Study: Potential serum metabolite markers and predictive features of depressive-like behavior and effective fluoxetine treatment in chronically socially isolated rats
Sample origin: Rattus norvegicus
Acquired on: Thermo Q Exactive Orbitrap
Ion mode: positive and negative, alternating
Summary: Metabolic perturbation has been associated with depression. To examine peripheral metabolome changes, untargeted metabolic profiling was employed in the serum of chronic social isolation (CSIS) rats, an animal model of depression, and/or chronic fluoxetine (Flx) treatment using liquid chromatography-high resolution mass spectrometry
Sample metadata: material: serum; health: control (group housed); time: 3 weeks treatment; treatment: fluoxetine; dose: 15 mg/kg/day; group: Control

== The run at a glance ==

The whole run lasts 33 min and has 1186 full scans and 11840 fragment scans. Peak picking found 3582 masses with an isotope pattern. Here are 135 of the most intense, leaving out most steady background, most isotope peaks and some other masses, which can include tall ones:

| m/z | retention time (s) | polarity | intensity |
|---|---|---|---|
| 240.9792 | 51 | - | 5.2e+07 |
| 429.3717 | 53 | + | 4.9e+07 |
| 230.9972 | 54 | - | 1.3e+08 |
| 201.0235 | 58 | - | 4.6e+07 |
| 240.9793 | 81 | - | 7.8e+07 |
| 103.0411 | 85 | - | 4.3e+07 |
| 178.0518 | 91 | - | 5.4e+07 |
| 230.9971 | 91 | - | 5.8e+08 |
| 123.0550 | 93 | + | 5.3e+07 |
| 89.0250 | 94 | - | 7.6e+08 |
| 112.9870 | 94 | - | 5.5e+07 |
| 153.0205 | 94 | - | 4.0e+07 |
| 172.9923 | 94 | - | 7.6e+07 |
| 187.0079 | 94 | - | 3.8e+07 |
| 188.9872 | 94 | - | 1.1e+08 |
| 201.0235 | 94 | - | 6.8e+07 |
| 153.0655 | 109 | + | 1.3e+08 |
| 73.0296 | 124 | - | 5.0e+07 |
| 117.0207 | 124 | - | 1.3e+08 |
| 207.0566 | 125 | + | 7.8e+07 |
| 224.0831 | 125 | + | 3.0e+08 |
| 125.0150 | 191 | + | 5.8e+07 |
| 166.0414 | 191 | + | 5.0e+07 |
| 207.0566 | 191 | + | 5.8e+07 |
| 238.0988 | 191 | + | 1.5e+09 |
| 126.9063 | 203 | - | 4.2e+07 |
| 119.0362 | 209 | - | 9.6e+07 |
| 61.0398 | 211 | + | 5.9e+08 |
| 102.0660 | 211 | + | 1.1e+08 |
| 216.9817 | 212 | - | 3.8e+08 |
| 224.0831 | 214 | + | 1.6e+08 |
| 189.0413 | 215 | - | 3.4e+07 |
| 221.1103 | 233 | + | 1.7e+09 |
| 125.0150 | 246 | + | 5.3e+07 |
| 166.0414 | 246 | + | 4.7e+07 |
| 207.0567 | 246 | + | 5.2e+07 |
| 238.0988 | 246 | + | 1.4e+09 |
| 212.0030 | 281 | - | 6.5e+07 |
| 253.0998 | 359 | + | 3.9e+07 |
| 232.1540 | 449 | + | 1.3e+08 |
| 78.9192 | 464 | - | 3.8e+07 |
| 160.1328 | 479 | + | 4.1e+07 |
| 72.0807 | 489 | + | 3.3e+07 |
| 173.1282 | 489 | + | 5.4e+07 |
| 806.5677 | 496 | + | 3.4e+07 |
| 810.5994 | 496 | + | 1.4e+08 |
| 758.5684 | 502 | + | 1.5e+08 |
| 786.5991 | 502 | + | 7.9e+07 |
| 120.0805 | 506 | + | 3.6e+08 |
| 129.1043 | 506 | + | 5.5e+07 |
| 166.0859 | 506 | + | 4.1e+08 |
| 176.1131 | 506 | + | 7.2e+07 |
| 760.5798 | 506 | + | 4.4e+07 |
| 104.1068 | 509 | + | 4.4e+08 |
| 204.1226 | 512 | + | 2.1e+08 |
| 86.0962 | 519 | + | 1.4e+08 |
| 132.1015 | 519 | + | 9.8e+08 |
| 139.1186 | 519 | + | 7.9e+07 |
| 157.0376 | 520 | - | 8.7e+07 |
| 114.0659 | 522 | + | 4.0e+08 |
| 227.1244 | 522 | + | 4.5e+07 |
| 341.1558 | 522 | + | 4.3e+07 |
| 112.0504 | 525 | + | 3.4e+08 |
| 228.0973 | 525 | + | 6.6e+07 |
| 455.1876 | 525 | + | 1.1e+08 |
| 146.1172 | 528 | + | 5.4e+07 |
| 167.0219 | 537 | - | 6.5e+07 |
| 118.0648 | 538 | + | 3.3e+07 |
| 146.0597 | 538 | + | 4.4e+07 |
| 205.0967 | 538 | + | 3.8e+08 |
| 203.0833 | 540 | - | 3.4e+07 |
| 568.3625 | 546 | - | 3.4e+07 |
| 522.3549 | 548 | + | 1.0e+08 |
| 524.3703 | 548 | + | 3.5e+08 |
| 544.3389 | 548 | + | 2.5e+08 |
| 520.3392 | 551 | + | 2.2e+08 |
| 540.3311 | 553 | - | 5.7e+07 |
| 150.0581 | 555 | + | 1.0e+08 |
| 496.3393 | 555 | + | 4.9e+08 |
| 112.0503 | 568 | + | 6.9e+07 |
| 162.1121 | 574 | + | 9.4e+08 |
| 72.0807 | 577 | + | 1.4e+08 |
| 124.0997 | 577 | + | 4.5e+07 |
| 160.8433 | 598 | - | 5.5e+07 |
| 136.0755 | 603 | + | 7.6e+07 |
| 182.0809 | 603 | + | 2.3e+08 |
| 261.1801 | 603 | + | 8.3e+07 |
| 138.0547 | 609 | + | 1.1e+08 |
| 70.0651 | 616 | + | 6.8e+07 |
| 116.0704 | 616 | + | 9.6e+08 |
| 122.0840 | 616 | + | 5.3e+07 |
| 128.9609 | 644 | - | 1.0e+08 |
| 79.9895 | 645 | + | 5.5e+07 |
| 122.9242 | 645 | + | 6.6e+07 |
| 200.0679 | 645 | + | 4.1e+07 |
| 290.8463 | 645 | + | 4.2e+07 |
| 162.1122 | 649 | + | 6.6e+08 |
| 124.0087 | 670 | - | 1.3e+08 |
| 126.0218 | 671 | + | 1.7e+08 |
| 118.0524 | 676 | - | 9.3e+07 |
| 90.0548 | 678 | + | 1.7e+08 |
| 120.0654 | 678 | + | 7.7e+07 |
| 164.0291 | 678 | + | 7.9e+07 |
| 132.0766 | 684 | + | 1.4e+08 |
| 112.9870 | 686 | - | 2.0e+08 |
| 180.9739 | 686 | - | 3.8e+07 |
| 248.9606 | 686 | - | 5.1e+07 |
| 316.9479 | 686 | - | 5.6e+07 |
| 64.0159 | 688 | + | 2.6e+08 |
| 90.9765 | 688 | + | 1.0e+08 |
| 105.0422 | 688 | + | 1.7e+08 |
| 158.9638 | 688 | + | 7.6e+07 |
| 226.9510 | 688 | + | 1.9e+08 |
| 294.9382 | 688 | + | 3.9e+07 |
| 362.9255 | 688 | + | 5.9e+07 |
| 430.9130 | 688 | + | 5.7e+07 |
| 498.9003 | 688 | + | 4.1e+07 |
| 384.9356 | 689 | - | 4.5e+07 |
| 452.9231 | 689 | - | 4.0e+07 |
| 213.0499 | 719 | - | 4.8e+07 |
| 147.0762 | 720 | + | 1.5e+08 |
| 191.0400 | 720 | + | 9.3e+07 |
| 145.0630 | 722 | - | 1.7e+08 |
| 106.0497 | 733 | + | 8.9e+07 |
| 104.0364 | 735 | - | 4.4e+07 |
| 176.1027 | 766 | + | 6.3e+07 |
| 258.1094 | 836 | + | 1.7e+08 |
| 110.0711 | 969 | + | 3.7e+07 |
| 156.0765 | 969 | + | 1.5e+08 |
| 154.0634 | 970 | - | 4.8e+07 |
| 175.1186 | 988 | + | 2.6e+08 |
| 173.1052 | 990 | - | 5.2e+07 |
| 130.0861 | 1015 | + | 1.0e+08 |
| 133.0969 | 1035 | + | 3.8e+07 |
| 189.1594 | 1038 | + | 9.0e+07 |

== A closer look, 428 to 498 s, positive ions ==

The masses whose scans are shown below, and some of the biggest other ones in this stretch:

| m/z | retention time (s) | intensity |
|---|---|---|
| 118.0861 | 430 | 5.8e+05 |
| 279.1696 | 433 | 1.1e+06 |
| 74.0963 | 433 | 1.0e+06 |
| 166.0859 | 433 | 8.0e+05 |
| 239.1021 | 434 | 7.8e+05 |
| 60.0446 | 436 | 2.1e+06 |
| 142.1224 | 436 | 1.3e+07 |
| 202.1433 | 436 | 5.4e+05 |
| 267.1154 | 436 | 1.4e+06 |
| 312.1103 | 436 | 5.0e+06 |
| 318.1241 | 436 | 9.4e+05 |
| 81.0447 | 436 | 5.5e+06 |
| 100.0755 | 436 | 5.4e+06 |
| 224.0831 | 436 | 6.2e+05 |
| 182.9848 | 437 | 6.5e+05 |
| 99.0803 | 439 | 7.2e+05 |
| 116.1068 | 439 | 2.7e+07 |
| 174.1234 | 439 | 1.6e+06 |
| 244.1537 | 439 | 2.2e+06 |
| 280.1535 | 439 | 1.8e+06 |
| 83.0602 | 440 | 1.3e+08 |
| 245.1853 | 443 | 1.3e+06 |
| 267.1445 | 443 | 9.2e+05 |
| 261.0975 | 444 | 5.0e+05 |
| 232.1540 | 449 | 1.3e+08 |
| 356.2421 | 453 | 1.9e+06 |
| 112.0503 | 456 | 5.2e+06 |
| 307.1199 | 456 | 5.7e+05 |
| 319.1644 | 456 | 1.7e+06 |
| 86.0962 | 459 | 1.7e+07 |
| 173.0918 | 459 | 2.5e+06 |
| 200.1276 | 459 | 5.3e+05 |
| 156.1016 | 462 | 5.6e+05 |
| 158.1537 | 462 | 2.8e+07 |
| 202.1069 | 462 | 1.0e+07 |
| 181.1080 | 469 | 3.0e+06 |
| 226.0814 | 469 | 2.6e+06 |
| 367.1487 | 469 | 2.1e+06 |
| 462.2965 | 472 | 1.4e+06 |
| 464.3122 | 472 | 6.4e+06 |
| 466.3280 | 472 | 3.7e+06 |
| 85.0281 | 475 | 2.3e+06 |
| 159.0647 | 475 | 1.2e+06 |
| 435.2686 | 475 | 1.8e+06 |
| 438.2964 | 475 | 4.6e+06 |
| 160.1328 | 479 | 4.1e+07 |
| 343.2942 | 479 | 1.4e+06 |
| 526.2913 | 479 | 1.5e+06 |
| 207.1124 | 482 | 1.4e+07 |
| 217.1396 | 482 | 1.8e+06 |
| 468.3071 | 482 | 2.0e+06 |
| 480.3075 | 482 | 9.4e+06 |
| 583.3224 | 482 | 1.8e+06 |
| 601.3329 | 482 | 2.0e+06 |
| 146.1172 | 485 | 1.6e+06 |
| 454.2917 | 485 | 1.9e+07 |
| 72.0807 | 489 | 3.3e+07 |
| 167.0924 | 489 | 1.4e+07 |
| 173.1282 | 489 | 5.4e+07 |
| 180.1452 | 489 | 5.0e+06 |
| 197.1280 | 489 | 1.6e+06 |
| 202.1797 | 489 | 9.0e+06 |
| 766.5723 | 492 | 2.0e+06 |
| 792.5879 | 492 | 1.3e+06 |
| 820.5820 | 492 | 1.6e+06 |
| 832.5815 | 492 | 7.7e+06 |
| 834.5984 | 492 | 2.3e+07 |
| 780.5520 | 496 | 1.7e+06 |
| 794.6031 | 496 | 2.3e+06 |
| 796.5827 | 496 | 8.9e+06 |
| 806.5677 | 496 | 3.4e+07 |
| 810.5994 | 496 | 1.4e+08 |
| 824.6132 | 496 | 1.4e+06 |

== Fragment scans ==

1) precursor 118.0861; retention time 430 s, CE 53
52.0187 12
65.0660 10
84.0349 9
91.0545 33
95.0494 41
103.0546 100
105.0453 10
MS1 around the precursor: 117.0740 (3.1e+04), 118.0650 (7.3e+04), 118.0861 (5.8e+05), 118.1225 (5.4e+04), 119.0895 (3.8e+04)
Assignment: The ion is C5H12NO2+. Much of the strong signal is not assigned to this ion.

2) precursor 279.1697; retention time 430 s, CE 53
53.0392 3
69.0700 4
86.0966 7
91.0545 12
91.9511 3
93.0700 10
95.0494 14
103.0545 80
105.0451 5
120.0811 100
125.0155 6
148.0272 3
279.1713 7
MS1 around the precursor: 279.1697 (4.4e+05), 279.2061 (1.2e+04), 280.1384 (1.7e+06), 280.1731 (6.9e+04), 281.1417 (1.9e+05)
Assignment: Tentatively 2-[[(2S)-2-amino-3-phenylpropanoyl]amino]hexanoic acid, CCCCC(NC(=O)C(N)Cc1ccccc1)C(=O)O or a related isomer (C15H22N2O3, [M+H]+).
Fragment ions:
  86.0966 C5H12N+
  91.0545 C7H7+
  93.0700 C7H9+
  95.0494 C6H7O+
  103.0545 C8H7+
  105.0451 C6H5N2+
  120.0811 C8H10N+
  279.1713 C15H23N2O3+ (precursor)

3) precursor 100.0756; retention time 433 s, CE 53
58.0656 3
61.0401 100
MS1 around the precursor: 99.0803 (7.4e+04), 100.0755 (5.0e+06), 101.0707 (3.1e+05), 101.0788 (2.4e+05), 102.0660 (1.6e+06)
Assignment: The ion is C5H10NO+. Much of the strong signal is not assigned to this ion.

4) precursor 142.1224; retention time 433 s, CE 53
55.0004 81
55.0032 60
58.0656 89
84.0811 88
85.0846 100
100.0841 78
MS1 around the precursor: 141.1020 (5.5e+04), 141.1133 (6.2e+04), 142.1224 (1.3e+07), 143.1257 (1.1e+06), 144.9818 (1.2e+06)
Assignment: The ion is C8H16NO+. Much of the strong signal is not assigned to this ion.

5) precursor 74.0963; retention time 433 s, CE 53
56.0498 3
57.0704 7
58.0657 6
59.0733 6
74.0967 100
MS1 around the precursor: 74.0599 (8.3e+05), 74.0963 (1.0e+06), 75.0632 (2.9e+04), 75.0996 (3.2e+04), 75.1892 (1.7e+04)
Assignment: The ion is C4H12N+. Likely class: Organonitrogen compounds.
Fragment ions:
  57.0704 C4H9+ loss of NH3
  58.0657 C3H8N+ loss of CH4
  74.0967 C4H12N+ (precursor)

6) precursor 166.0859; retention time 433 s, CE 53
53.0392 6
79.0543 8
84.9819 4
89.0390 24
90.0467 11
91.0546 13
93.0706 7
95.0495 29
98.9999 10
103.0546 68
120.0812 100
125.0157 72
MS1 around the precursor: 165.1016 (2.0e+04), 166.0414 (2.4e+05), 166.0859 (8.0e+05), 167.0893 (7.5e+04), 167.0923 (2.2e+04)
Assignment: Likely Phenylalanine, NC(Cc1ccccc1)C(=O)O or a close isomer (C9H11NO2, [M+H]+).
Ranked candidates for C9H11NO2 [M+H]+:
  Phenylalanine, NC(Cc1ccccc1)C(=O)O 46%
  other 54%
Fragment ions:
  53.0392 C4H5+
  79.0543 C6H7+ loss of C3H5NO2
  89.0390 C7H5+ loss of C2H7NO2
  90.0467 C7H6+•
  91.0546 C7H7+ loss of C2H5NO2
  93.0706 C7H9+ loss of C2H3NO2
  95.0495 C6H7O+ loss of C3H5NO
  103.0546 C8H7+ loss of CH5NO2
  120.0812 C8H10N+ loss of CH2O2

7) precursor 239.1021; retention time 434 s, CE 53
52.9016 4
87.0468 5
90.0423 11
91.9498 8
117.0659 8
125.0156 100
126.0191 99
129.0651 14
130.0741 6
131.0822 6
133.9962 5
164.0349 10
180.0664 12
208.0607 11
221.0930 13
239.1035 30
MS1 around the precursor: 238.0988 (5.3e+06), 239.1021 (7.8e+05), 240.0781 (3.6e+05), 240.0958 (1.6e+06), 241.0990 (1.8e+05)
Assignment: The ion is C13H17ClNO+. The selected precursor is its M+1 isotope peak.

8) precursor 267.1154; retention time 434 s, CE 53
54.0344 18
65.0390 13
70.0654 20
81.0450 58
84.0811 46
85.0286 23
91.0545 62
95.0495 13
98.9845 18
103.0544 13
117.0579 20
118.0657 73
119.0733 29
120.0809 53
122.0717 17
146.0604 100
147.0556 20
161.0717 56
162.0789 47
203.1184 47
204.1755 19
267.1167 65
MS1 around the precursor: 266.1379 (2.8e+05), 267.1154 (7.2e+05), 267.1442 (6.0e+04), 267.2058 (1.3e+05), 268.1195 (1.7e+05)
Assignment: Formula candidates: C13H19N2O2S+, score 0.67. The first would be C13H18N2O2S as [M+H]+. Under C13H19N2O2S+: assigned ions: 203.1184 C12H15N2O+, 161.0717 C9H9N2O+, 147.0556 C8H7N2O+, 146.0604 C9H8NO+, 120.0809 C8H10N+, 118.0657 C8H8N+, 103.0544 C8H7+, 95.0495 C6H7O+, 91.0545 C7H7+, 85.0286 C4H5O2+, 84.0811 C5H10N+, 81.0450 C4H5N2+, 70.0654 C4H8N+, 65.0390 C5H5+, 54.0344 C3H4N+.

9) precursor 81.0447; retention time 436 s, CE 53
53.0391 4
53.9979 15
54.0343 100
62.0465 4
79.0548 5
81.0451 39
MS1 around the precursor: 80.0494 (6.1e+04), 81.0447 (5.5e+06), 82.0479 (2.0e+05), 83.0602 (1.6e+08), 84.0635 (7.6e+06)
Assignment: Likely formula C4H4N2 ([M+H]+, ion C4H5N2+). This scan alone may not settle the call.
Ranked candidates:
  Pyrimidine, c1cncnc1 as [M+H]+ 31%
  1H-imidazol-5-ylmethanol, OCc1cnc[nH]1 as [M+H-H2O]+ 6%
  Pyrazine, c1cnccn1 as [M+H]+ 3%
  other 60%
Fragment ions:
  54.0343 C3H4N+ loss of HCN
  81.0451 C4H5N2+ (precursor)

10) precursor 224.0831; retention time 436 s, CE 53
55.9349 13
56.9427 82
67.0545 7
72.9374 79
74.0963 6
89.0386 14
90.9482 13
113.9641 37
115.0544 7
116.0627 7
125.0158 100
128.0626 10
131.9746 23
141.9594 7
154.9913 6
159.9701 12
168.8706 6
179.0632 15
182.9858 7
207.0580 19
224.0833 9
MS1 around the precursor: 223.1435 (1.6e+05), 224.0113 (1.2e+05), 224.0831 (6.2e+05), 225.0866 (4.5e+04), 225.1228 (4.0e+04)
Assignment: Losses from the precursor: NH3 to 207.0580, CH3NO to 179.0632.

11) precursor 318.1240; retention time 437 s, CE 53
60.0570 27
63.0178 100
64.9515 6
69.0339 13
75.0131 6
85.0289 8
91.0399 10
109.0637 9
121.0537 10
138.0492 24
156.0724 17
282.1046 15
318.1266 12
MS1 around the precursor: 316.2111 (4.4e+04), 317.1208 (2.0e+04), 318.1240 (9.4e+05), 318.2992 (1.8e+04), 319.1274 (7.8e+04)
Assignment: Losses from the precursor: 2 H2O to 282.1046, C6H10O5 to 156.0724.

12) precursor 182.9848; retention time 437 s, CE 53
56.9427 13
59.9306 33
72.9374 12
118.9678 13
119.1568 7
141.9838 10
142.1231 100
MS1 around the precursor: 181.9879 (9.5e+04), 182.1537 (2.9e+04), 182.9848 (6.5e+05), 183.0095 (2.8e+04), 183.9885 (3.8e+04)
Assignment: Likely inorganic or metal-containing ion.

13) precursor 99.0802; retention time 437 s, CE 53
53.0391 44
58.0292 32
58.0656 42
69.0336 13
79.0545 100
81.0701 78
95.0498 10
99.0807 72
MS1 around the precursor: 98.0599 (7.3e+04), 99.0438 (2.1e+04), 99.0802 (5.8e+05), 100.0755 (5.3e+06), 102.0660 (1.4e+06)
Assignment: Likely formula C6H10O ([M+H]+, ion C6H11O+).

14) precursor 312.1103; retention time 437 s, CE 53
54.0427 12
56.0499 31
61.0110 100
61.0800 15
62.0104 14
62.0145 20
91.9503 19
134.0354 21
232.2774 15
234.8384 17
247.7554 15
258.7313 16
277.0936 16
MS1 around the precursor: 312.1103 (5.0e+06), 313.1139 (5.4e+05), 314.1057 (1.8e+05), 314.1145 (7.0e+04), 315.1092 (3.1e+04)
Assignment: The ion is C11H22NO7S+. This scan alone may not settle the call.

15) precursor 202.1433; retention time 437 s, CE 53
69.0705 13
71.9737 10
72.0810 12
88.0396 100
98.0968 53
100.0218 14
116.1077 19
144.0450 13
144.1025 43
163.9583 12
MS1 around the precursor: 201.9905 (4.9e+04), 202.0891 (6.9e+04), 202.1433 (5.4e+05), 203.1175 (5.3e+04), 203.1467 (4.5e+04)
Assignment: Likely formula C10H19NO3 ([M+H]+, ion C10H20NO3+).
Ranked candidates for C10H19NO3 [M+H]+:
  CCC(C)C(NCCC(C)=O)C(=O)O (in silico) 20%
  CC(=O)CC(C)NC(C(=O)O)C(C)C 8%
  other 72%
Fragment ions:
  69.0705 C5H9+
  72.0810 C4H10N+
  88.0396 C3H6NO2+
  98.0968 C6H12N+
  116.1077 C6H14NO+ loss of C4H6O2
  144.1025 C7H14NO2+ loss of C3H6O

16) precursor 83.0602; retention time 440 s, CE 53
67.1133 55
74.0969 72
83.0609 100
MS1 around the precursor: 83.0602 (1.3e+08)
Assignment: The ion is C4H7N2+. This scan alone may not settle the call. Much of the strong signal is not assigned to this ion.

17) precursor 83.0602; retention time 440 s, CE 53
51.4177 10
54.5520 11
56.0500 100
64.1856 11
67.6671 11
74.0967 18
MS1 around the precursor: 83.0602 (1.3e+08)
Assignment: Likely formula C4H6N2 ([M+H]+, ion C4H7N2+).
Ranked candidates for C4H6N2 [M+H]+:
  Fomepizole, Cc1cn[nH]c1 21%
  4-methylimidazole, Cc1cnc[nH]1 7%
  other 72%
Fragment ions:
  56.0500 C3H6N+ loss of HCN

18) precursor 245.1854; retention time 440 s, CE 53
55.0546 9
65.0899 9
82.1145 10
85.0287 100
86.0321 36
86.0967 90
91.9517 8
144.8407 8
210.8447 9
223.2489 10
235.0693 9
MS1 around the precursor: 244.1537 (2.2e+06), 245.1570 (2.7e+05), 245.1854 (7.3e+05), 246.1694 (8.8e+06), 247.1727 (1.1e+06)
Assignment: Best ion formula, uncertain: C12H25N2O3+.
Ranked candidates for C12H24N2O3 [M+H]+:
  H-Leu-Ile-OH, CCC(C)C(NC(=O)C(N)CC(C)C)C(=O)O 5%
  Leucylleucine, CC(C)CC(N)C(=O)NC(CC(C)C)C(=O)O 4%
  H-Ile-Leu-OH, CCC(C)C(N)C(=O)NC(CC(C)C)C(=O)O 3%
  other 88%
Fragment ions:
  55.0546 C4H7+
  85.0287 C4H5O2+
  86.0967 C5H12N+

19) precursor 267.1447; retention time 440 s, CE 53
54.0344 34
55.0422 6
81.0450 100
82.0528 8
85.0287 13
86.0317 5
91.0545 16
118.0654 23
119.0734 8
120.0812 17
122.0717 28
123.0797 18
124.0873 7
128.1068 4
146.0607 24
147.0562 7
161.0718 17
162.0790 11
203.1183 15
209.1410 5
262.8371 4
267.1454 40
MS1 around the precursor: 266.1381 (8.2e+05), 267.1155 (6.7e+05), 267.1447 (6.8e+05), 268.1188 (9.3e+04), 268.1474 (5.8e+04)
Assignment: Formula candidates: C12H19N4O3+, score 0.86. The first would be C12H18N4O3 as [M+H]+. Under C12H19N4O3+: assigned product ions: 209.1410 C10H17N4O+, 161.0718 C9H9N2O+, 147.0562 C8H7N2O+, 146.0607 C9H8NO+, 124.0873 C6H10N3+, 122.0717 C6H8N3+, 120.0812 C8H10N+, 118.0654 C8H8N+, 91.0545 C7H7+, 85.0287 C4H5O2+, 81.0450 C4H5N2+, 54.0344 C3H4N+. The spectrum may be mixed.

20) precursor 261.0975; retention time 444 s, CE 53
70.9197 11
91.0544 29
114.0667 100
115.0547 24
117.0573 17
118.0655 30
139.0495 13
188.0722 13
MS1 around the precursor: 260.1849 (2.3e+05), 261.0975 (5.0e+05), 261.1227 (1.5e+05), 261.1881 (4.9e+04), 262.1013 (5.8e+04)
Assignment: Likely formula C12H12N4O3 ([M+H]+, ion C12H13N4O3+).
Ranked candidates for C12H12N4O3 [M+H]+:
  Cn1c(N)nc(O)c1C1(O)C(=O)Nc2ccccc21 15%
  other 85%
Fragment ions:
  91.0544 C7H7+
  114.0667 C4H8N3O+
  115.0547 C9H7+
  117.0573 C8H7N+•
  118.0655 C8H8N+

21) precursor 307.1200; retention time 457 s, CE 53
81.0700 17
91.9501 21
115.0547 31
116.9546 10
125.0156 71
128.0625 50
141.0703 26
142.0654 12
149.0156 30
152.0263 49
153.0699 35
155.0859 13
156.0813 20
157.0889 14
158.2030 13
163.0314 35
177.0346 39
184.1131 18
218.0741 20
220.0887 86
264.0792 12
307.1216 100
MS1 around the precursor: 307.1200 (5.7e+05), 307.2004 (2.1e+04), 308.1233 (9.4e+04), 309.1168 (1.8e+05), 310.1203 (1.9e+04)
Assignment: Formula C16H19ClN2O2 ([M+H]+), rings plus double bonds: 8. No structure assigned.
Fragment ions:
  81.0700 C6H9+
  115.0547 C9H7+
  125.0156 C7H6Cl+
  128.0625 C10H8+•
  141.0703 C11H9+
  142.0654 C10H8N+
  149.0156 C9H6Cl+
  152.0263 C8H7ClN+
  153.0699 C12H9+
  155.0859 C12H11+
  156.0813 C11H10N+
  157.0889 C11H11N+•
  163.0314 C10H8Cl+
  177.0346 C10H8ClN+•
  184.1131 C13H14N+
  218.0741 C13H13ClN+ loss of C3H7NO2
  220.0887 C13H15ClN+ loss of C3H5NO2
  264.0792 C14H15ClNO2+ loss of C2H5N
  307.1216 C16H20ClN2O2+ (precursor)

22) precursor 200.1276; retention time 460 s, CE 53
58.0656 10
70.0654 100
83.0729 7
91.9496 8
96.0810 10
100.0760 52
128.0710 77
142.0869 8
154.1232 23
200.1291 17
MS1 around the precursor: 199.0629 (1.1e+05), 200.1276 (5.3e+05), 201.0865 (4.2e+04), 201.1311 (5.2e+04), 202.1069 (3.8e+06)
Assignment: Likely formula C10H17NO3 ([M+H]+, ion C10H18NO3+).
Fragment ions:
  58.0656 C3H8N+
  70.0654 C4H8N+
  96.0810 C6H10N+
  100.0760 C5H10NO+
  128.0710 C6H10NO2+ loss of C4H8O
  142.0869 C7H12NO2+ loss of C3H6O
  154.1232 C9H16NO+ loss of CH2O2
  200.1291 C10H18NO3+ (precursor)

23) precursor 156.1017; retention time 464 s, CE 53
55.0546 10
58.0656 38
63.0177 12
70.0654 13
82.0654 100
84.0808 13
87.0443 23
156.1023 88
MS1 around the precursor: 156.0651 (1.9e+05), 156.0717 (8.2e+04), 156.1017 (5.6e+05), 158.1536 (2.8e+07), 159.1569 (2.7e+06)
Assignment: The ion is C8H14NO2+. Possibly formed in the source.
Fragment ions:
  55.0546 C4H7+
  58.0656 C3H8N+ loss of C5H6O2
  70.0654 C4H8N+ loss of C4H6O2
  82.0654 C5H8N+ loss of C3H6O2
  84.0808 C5H10N+ loss of C3H4O2
  87.0443 C4H7O2+ loss of C4H7N
  156.1023 C8H14NO2+ (precursor)

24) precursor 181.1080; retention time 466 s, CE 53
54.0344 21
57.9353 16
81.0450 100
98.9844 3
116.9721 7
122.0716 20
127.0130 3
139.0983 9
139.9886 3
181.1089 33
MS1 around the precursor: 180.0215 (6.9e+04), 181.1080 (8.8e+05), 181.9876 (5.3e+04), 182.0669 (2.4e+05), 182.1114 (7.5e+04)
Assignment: The ion is C8H13N4O+.
Fragment ions:
  54.0344 C3H4N+
  81.0450 C4H5N2+
  122.0716 C6H8N3+ loss of C2H5NO
  139.0983 C6H11N4+ loss of C2H2O
  181.1089 C8H13N4O+ (precursor)

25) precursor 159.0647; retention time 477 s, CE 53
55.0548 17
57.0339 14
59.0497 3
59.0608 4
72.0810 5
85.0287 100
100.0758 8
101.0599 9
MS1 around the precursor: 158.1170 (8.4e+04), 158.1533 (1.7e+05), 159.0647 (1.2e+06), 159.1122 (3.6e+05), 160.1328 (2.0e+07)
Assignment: The ion is C7H11O4+.
Fragment ions:
  55.0548 C4H7+
  57.0339 C3H5O+
  85.0287 C4H5O2+ loss of C3H6O2
  101.0599 C5H9O2+ loss of C2H2O2

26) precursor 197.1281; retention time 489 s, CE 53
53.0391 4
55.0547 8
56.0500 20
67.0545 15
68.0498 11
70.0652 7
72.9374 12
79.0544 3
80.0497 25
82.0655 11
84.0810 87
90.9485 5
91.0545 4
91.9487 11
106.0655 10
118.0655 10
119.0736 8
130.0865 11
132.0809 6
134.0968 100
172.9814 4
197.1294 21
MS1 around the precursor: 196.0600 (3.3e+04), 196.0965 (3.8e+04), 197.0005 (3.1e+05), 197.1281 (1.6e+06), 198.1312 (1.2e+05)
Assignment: Likely formula C10H16N2O2 ([M+H]+, ion C10H17N2O2+).
Ranked candidates for C10H16N2O2 [M+H]+:
  alpha-Amino-1H-pyrrole-1-hexanoic acid, NC(CCCCn1cccc1)C(=O)O 36%
  C=CC#CNCCCCC(N)C(=O)O (in silico) 8%
  other 56%
Fragment ions:
  53.0391 C4H5+
  55.0547 C4H7+
  56.0500 C3H6N+
  67.0545 C5H7+
  68.0498 C4H6N+
  70.0652 C4H8N+
  80.0497 C5H6N+
  82.0655 C5H8N+
  84.0810 C5H10N+
  106.0655 C7H8N+ loss of C3H9NO2
  118.0655 C8H8N+
  130.0865 C6H12NO2+ loss of C4H5N
  132.0809 C9H10N+
  134.0968 C9H12N+ loss of CH5NO2
  197.1294 C10H17N2O2+ (precursor)

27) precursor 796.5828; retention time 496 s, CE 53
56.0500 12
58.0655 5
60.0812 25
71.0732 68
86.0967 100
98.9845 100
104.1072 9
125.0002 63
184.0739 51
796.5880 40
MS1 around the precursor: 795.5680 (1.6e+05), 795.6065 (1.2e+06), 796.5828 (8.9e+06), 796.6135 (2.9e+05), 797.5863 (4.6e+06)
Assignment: The ion is C45H83NO8P+.
Fragment ions:
  56.0500 C3H6N+
  58.0655 C3H8N+
  60.0812 C3H10N+
  86.0967 C5H12N+
  98.9845 H4O4P+
  104.1072 C5H14NO+
  125.0002 C2H6O4P+
  184.0739 C5H15NO4P+
  796.5880 C45H83NO8P+ (precursor)

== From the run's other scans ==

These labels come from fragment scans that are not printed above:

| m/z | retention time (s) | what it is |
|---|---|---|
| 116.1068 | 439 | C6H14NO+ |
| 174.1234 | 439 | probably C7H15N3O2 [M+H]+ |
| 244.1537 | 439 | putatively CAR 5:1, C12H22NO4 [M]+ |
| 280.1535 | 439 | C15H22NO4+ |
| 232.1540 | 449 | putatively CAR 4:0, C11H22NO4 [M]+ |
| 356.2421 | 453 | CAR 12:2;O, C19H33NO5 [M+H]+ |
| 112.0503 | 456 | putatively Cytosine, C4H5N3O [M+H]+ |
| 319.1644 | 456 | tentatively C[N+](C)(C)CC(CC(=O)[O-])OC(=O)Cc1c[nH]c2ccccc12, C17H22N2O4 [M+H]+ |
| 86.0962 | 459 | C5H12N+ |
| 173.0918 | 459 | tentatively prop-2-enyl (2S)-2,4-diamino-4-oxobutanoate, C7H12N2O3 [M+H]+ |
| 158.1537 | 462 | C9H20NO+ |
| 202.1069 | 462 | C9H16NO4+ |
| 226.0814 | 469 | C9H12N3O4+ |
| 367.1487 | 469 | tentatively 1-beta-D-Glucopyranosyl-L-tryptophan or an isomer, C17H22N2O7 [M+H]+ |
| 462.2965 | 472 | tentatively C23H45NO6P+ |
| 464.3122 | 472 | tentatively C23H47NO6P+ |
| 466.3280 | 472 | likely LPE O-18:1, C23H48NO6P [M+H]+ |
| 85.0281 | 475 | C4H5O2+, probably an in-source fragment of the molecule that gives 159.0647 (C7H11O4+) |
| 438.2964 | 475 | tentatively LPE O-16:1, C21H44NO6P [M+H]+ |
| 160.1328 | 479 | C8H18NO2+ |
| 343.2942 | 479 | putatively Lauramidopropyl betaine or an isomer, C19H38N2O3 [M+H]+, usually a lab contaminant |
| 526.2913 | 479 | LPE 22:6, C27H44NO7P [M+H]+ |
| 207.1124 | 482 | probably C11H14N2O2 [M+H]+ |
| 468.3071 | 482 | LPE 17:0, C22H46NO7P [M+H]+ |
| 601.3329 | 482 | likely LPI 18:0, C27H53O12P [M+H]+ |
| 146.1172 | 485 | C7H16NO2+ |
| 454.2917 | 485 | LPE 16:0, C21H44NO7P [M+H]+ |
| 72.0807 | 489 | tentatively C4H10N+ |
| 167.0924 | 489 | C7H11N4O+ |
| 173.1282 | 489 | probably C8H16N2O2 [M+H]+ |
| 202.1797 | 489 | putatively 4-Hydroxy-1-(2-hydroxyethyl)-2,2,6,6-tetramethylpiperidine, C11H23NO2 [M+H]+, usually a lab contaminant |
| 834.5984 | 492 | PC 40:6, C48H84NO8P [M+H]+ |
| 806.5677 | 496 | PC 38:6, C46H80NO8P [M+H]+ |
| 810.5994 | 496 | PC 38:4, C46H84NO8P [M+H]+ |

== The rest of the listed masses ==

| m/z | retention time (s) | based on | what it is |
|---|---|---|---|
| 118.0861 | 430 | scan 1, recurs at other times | probably C5H12NO2+ (the spectrum may be mixed) (perhaps background, or a peak's tail) |
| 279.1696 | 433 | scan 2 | tentatively 2-[[(2S)-2-amino-3-phenylpropanoyl]amino]hexanoic acid or an isomer, C15H22N2O3 [M+H]+ |
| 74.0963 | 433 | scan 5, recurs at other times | C4H12N+ (perhaps background, or a peak's tail) |
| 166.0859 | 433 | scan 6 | likely Phenylalanine or an isomer, C9H11NO2 [M+H]+ |
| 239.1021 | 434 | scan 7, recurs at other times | perhaps an isotope peak of C13H17ClNO+ (perhaps background, or a peak's tail) |
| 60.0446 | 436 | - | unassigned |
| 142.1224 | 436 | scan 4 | probably C8H16NO+ (the spectrum may be mixed) |
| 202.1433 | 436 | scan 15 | probably C10H19NO3 [M+H]+ |
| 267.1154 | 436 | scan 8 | unassigned |
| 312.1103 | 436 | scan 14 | probably C11H22NO7S+ |
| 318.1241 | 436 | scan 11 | unassigned |
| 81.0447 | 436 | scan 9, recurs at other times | probably C4H4N2 [M+H]+ (perhaps background, or a peak's tail) |
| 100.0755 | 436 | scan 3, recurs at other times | probably C5H10NO+ (the spectrum may be mixed) (perhaps background, or a peak's tail) |
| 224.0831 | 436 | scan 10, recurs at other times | unassigned (perhaps background, or a peak's tail) |
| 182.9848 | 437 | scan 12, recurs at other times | probably an inorganic or metal-containing ion (perhaps background, or a peak's tail) |
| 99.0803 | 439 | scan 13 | probably C6H10O [M+H]+ |
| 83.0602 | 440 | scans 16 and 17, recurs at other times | probably C4H6N2 [M+H]+ (perhaps background, or a peak's tail) |
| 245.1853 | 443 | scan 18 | tentatively C12H25N2O3+ |
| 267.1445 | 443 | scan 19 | unassigned |
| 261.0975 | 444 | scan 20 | probably C12H12N4O3 [M+H]+ |
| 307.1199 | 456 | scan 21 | probably C16H19ClN2O2 [M+H]+ |
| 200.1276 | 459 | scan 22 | probably C10H17NO3 [M+H]+ |
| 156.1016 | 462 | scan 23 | C8H14NO2+ |
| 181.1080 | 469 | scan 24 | C8H13N4O+ |
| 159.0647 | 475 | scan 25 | C7H11O4+ |
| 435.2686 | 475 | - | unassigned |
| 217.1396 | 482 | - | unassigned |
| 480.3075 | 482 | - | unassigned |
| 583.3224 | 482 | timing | probably [M+H-H2O]+ of the molecule that gives 601.3329 (likely LPI 18:0) |
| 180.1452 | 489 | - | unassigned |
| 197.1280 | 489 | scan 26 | probably C10H16N2O2 [M+H]+ |
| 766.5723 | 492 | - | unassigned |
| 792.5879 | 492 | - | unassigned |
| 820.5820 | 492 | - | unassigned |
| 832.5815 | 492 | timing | probably [M+Na]+ of the molecule that gives 810.5994 (PC 38:4) |
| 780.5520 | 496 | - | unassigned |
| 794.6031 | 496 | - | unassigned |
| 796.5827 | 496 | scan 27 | C45H83NO8P+ |
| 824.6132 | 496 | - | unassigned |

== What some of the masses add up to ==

- At 482 s, 2 masses probably come from one molecule, likely LPI 18:0 (C27H53O12P): 601.3329 [M+H]+ and 583.3224 [M+H-H2O]+.
- At 496 s, 2 masses probably come from one molecule, PC 38:4 (C46H84NO8P): 810.5994 [M+H]+ and 832.5815 [M+Na]+.